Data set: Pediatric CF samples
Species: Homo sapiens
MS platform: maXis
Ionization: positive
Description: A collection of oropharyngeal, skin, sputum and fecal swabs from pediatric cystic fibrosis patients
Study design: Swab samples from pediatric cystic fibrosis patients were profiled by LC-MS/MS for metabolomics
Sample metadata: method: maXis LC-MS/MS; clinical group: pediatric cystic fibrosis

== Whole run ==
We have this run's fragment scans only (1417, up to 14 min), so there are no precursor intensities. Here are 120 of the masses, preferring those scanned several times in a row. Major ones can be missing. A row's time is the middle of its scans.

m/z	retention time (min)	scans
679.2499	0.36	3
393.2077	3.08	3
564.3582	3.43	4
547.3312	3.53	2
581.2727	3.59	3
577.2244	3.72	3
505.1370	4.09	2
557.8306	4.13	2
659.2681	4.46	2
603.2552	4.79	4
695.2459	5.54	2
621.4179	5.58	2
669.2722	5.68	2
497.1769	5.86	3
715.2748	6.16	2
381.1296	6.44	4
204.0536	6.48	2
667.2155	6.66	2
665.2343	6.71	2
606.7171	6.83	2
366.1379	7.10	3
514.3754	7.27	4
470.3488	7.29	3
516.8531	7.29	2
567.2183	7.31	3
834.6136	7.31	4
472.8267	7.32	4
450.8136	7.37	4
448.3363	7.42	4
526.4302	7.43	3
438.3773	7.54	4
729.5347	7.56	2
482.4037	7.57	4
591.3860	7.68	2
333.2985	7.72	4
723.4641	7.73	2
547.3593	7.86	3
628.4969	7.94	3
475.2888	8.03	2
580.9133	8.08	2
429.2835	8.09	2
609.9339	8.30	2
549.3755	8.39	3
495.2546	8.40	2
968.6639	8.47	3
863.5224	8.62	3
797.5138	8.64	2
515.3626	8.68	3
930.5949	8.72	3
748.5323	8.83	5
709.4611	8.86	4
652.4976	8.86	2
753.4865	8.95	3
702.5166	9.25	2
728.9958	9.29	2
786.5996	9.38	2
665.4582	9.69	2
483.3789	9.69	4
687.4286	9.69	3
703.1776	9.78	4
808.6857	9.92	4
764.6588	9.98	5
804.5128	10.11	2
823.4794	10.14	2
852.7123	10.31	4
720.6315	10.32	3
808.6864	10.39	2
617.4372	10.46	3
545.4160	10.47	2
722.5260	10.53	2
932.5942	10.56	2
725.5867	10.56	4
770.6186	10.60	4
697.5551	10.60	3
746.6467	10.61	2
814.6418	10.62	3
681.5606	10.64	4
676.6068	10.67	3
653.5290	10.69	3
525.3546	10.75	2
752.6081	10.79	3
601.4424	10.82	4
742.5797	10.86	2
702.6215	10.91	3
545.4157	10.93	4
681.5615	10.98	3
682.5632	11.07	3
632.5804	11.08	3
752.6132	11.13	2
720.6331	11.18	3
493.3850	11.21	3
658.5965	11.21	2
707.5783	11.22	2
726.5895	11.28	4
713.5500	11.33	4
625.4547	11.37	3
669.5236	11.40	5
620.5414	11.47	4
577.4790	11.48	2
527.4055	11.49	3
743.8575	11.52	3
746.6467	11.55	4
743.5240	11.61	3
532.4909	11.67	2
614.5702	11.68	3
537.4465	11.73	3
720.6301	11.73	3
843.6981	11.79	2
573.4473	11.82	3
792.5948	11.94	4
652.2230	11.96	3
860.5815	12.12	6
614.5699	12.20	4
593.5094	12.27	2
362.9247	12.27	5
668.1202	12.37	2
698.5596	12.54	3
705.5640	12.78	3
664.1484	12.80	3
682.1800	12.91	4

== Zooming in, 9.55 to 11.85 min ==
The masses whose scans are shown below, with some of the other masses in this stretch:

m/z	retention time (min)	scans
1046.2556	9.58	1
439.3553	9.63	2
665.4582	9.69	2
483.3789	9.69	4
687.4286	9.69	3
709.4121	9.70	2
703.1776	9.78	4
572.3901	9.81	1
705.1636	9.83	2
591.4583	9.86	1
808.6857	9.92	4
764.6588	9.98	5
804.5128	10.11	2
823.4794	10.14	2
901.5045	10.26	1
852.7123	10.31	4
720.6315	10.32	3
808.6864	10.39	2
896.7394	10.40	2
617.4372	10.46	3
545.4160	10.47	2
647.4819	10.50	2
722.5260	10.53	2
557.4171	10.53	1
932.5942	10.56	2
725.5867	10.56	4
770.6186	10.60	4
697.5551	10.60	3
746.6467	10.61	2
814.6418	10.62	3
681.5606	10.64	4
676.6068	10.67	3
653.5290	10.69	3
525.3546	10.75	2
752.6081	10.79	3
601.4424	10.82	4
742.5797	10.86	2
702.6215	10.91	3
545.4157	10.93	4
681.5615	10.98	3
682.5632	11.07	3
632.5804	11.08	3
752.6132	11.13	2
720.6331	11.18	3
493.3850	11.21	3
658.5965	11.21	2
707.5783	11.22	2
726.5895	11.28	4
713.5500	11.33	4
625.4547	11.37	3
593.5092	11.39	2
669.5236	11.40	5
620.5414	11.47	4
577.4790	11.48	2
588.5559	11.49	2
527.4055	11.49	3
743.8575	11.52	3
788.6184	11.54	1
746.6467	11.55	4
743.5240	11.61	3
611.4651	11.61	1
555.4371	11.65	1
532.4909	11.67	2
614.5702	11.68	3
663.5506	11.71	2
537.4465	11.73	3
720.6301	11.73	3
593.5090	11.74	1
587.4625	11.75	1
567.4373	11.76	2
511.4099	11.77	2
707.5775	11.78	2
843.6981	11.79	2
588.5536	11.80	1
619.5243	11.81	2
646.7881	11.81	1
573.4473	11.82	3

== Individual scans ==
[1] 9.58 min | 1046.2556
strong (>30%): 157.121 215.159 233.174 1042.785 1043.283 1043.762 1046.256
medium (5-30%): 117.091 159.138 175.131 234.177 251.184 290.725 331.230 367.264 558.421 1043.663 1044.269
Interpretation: Low-mass fragments fit 159.138 C9H19O2+, 117.091 C6H13O2+. Formula: undetermined. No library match.

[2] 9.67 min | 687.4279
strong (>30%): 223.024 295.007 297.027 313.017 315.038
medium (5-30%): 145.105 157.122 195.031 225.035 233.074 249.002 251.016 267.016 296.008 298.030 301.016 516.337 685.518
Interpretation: Low-mass fragments fit 157.122 C9H17O2+. Formula: undetermined. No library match.

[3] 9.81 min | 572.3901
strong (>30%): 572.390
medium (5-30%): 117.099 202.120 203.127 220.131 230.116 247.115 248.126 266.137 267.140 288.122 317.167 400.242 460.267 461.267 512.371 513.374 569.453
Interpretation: Losses from the precursor: C2H4O2 to 512.371. Formula: undetermined. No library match.

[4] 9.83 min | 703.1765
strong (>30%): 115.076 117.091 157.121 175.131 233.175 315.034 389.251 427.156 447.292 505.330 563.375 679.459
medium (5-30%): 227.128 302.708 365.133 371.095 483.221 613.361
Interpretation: Candidate ion formulas, none certain: C32H37BrFN4O8+ 0.81. Top candidate: [M+H]+ of C32H36BrFN4O8. Under C32H37BrFN4O8+: assigned product ions: 483.221 C25H31N4O6+, 447.292 C28H36FN4+, 117.091 C6H13O2+, 115.076 C6H11O2+. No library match.

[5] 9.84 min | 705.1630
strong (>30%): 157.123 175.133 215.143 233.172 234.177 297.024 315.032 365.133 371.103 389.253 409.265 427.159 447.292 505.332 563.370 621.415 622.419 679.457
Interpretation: Ion formula probably C30H34NaO18+. Some main peaks are unassigned, so the spectrum may be mixed.

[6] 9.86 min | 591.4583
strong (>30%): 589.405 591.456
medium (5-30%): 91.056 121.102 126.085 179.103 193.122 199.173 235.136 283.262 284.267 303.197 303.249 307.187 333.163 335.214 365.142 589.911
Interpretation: Ion formula probably C34H64NaO6+. A better scan would help confirm this.

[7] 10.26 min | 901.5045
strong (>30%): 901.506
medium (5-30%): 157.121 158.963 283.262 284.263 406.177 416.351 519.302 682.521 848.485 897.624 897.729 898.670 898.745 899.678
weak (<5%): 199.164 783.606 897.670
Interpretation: Formula: undetermined. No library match.

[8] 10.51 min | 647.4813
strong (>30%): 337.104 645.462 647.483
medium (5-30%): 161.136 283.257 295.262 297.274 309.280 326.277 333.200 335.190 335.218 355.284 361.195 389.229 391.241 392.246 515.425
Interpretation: Formula: undetermined. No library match.

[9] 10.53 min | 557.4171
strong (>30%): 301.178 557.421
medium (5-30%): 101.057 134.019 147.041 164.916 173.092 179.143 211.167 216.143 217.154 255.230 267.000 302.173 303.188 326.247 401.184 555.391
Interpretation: Ion formula probably C35H57O5+. Confidence 0.61.
Peak formulas, by exact mass: 557.421 precursor; 301.178 C19H25O3+; 255.230 C16H31O2+; 179.143 C12H19O+
Structure candidates for C35H56O5 [M+H]+, most likely first: Hericene A, CCCCCCCCCCCCCCCC(=O)OCc1cc(OC)c(CC=C(C)CCC=C(C)C)c(O)c1C=O 13%; not listed 87%

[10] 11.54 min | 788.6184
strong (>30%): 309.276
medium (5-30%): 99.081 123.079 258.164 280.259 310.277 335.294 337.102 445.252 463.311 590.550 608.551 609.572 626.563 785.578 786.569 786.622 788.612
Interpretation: Low-mass fragments fit 99.081 C6H11O+. Formula: undetermined. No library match.

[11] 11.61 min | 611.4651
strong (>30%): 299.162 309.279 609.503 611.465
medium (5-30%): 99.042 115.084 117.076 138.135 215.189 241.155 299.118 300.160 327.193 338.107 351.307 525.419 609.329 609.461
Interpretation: Ion formula probably C37H64NaO5+.
Peak formulas, by exact mass: 611.465 precursor; 309.279 C20H37O2+; 241.155 C15H22NaO+; 99.042 C3H8NaO2+

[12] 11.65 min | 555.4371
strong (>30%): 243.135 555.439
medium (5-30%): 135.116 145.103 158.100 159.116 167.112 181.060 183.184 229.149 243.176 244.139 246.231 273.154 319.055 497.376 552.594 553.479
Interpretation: Low-mass fragments fit 159.116 C12H15+, 135.116 C10H15+. Formula: undetermined. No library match.

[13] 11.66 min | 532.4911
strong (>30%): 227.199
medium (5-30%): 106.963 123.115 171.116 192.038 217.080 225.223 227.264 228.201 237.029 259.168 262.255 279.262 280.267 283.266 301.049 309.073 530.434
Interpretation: Ion C31H66NO5+, likely [M+NH4]+ of C31H62O5; structure open. Confidence 0.88. Class: Fatty Acyls. A better scan would help confirm this.
Peak formulas, by exact mass: 227.199 C14H27O2+; 171.116 C13H15+
Structure candidates for C31H62O5 [M+NH4]+, most likely first: 2-[2-(2-tridecoxyethoxy)ethoxy]ethyl dodecanoate, CCCCCCCCCCCCCOCCOCCOCCOC(=O)CCCCCCCCCCC 28%; not listed 72%

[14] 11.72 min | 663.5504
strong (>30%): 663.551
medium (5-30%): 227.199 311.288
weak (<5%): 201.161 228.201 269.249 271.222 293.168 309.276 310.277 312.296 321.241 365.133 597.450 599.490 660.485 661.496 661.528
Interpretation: Ion formula probably C41H75O6+. A better scan would help confirm this.

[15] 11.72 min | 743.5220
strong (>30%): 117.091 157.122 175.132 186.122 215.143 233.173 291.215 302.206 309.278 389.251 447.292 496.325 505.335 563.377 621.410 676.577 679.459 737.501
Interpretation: Low-mass fragments fit 157.122 C9H17O2+, 117.091 C6H13O2+. Formula: undetermined. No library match.

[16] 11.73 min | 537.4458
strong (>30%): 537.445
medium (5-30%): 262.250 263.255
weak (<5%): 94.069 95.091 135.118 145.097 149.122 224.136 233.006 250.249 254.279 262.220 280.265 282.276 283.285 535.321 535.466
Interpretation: Elutes with scan 13, and the two masses fit one molecule, C31H62O5, as [M+NH4]+ there and [M+Na]+ here. So this ion is probably C31H62NaO5+.

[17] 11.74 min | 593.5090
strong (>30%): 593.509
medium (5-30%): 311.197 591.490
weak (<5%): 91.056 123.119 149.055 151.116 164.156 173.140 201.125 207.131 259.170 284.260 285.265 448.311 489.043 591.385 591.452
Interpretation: Ion formula probably C35H70NaO5+. This ion alone may not settle the call.

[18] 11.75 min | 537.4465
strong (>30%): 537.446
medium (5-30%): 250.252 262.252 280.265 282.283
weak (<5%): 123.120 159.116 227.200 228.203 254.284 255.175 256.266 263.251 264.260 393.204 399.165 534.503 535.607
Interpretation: Appears at about the same time as scan 13, and together they fit one molecule, C31H62O5, as [M+NH4]+ there and [M+Na]+ here. That would make the ion C31H62NaO5+.

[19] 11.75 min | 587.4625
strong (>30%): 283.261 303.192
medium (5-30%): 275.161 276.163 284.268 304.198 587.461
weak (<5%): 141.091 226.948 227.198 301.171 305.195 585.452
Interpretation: Ion formula probably C37H63O5+. A better scan would help confirm this. Confidence 0.90.
Peak formulas, by exact mass: 587.461 precursor; 283.261 C18H35O2+

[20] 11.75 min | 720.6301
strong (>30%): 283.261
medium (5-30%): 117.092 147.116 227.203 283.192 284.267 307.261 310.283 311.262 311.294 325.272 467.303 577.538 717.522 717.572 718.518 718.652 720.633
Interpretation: Low-mass fragments fit 147.116 C11H15+. Formula: undetermined. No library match.

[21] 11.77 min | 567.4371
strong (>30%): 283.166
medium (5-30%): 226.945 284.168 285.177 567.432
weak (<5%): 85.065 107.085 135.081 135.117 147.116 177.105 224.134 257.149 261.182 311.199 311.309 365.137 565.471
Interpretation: Ion formula probably C37H59O4+. A better scan would help confirm this. Some main peaks are unassigned, so the spectrum may be mixed.

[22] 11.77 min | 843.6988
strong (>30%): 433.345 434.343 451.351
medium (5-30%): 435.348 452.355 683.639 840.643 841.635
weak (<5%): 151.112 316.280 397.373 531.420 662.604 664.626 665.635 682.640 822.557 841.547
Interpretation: Ion formula probably C58H92NaO2+.

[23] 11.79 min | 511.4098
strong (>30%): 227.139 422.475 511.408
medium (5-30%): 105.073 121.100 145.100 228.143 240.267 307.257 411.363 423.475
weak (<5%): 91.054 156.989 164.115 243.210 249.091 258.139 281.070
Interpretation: Low-mass fragments fit 145.100 C11H13+, 121.100 C9H13+. Formula: undetermined. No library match.

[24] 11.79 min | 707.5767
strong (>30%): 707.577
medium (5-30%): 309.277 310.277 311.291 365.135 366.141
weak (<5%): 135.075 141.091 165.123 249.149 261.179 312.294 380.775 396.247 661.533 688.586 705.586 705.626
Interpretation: Losses from the precursor: C2H6O to 661.533. Low-mass fragments fit 141.091 C8H13O2+. Formula: undetermined. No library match.

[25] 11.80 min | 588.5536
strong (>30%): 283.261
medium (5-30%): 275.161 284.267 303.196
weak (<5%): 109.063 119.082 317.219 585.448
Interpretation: Ion C35H74NO5+, likely [M+NH4]+ of C35H70O5; structure open. Confidence 0.86.
Peak formulas, by exact mass: 283.261 C18H35O2+
Structure candidates for C35H70O5 [M+NH4]+, most likely first: 2-[2-(2-tridecoxyethoxy)ethoxy]ethyl hexadecanoate, CCCCCCCCCCCCCCCC(=O)OCCOCCOCCOCCCCCCCCCCCCC 52%; not listed 48%

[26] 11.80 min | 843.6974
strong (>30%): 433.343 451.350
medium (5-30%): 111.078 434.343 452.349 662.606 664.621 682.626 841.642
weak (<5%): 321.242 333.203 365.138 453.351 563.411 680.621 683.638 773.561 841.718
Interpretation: Ion formula probably C58H92NaO2+. Confidence 0.85.
Peak formulas, by exact mass: 111.078 C5H12NaO+

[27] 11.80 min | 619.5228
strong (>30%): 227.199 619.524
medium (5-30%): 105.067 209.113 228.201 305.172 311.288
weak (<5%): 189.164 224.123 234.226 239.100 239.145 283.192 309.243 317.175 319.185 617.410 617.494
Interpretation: Ion formula probably C37H72NaO5+.
Peak formulas, by exact mass: 619.524 precursor; 309.243 C19H33O3+; 227.199 C14H27O2+

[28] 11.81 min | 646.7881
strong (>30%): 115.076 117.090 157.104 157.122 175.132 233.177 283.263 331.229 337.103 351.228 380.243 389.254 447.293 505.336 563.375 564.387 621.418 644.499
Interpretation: Low-mass fragments fit 157.122 C9H17O2+, 115.076 C6H11O2+. Formula: undetermined. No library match.

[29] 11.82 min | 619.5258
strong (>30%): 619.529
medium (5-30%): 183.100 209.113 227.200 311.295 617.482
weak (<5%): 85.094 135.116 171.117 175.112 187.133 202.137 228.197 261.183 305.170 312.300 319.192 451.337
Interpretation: Ion formula probably C39H71O5+.
Peak formulas, by exact mass: 619.529 precursor; 311.295 C20H39O2+; 261.183 C17H25O2+; 227.200 C14H27O2+; 187.133 C10H19O3+; 183.100 C10H15O3+; 171.117 C13H15+; 135.116 C10H15+

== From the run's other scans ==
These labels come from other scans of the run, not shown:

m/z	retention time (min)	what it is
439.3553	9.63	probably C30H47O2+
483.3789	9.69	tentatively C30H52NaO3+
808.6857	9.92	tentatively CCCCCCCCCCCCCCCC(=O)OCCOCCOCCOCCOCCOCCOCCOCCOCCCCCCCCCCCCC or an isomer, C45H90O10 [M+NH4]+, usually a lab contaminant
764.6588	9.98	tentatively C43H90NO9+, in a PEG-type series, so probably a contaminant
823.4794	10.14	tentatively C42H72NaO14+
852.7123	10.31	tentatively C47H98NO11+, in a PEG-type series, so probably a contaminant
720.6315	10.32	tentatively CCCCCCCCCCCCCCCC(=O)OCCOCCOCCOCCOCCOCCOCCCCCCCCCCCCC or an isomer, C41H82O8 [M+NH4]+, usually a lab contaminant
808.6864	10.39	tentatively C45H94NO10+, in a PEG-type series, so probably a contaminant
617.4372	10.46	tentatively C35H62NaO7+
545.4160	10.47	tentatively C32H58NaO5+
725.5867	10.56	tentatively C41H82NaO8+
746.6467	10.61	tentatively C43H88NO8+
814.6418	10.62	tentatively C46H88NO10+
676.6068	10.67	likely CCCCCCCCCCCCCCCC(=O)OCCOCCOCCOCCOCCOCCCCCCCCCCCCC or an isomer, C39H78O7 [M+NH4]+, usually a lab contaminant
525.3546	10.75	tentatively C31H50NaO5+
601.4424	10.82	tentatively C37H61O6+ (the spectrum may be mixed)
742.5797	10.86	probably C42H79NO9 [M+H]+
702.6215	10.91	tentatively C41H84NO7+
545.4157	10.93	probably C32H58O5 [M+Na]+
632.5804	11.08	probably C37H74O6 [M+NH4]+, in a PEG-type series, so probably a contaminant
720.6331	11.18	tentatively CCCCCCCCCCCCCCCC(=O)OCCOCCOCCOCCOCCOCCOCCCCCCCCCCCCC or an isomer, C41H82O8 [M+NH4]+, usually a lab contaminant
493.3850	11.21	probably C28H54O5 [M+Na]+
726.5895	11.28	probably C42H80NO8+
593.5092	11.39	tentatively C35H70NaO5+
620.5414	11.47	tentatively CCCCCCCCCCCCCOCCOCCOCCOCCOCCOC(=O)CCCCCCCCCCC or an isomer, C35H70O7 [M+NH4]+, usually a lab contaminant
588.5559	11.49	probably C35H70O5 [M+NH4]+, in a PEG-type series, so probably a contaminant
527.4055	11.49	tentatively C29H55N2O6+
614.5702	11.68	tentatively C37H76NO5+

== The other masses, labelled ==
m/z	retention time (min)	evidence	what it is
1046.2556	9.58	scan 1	unlabelled
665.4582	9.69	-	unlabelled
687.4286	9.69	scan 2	unlabelled
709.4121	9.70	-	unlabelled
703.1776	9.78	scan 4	unlabelled
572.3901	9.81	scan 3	unlabelled
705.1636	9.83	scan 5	tentatively C30H34NaO18+ (the spectrum may be mixed)
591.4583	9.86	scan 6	tentatively C34H64NaO6+
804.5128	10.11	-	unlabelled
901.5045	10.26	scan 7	unlabelled
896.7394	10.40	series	probably a PEG-type polymer or detergent, one of a series with steps of C2H4O
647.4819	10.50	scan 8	unlabelled
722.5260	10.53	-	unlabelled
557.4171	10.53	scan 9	tentatively C35H57O5+
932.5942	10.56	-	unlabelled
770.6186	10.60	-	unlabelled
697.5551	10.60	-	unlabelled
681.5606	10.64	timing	probably [M+Na]+ of the molecule that gives 676.6068 (C39H78O7), usually a lab contaminant
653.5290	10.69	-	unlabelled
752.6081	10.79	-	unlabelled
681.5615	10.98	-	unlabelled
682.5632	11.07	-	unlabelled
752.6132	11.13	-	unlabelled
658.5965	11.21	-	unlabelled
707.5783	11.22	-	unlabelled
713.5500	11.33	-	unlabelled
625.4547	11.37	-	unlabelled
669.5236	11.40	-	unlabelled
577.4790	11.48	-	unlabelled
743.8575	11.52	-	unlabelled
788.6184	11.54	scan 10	unlabelled
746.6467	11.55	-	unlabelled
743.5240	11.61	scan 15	unlabelled
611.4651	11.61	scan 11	tentatively C37H64NaO5+
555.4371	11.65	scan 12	unlabelled
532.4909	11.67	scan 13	probably C31H62O5 [M+NH4]+
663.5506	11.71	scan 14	tentatively C41H75O6+
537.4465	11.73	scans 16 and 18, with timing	probably [M+Na]+ of the molecule that gives 532.4909 (C31H62O5)
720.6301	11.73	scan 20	unlabelled
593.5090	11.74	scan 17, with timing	probably [M+Na]+ of the molecule that gives 588.5536 (C35H70O5)
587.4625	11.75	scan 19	tentatively C37H63O5+
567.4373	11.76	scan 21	tentatively C37H59O4+ (the spectrum may be mixed)
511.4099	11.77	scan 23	unlabelled
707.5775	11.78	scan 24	unlabelled
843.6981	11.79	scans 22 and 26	tentatively C58H92NaO2+
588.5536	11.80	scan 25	probably C35H70O5 [M+NH4]+
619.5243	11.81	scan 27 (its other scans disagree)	tentatively C37H72NaO5+
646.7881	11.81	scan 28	unlabelled
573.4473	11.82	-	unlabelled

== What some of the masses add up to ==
- At 10.67 min, 2 masses probably come from one molecule, likely CCCCCCCCCCCCCCCC(=O)OCCOCCOCCOCCOCCOCCCCCCCCCCCCC or an isomer (C39H78O7), usually a lab contaminant: 676.6068 [M+NH4]+ and 681.5606 [M+Na]+.
- At 11.67 min, 2 masses probably come from one molecule, C31H62O5: 532.4909 [M+NH4]+ and 537.4465 [M+Na]+.
- At 11.80 min, 2 masses probably come from one molecule, C35H70O5: 588.5536 [M+NH4]+ and 593.5090 [M+Na]+.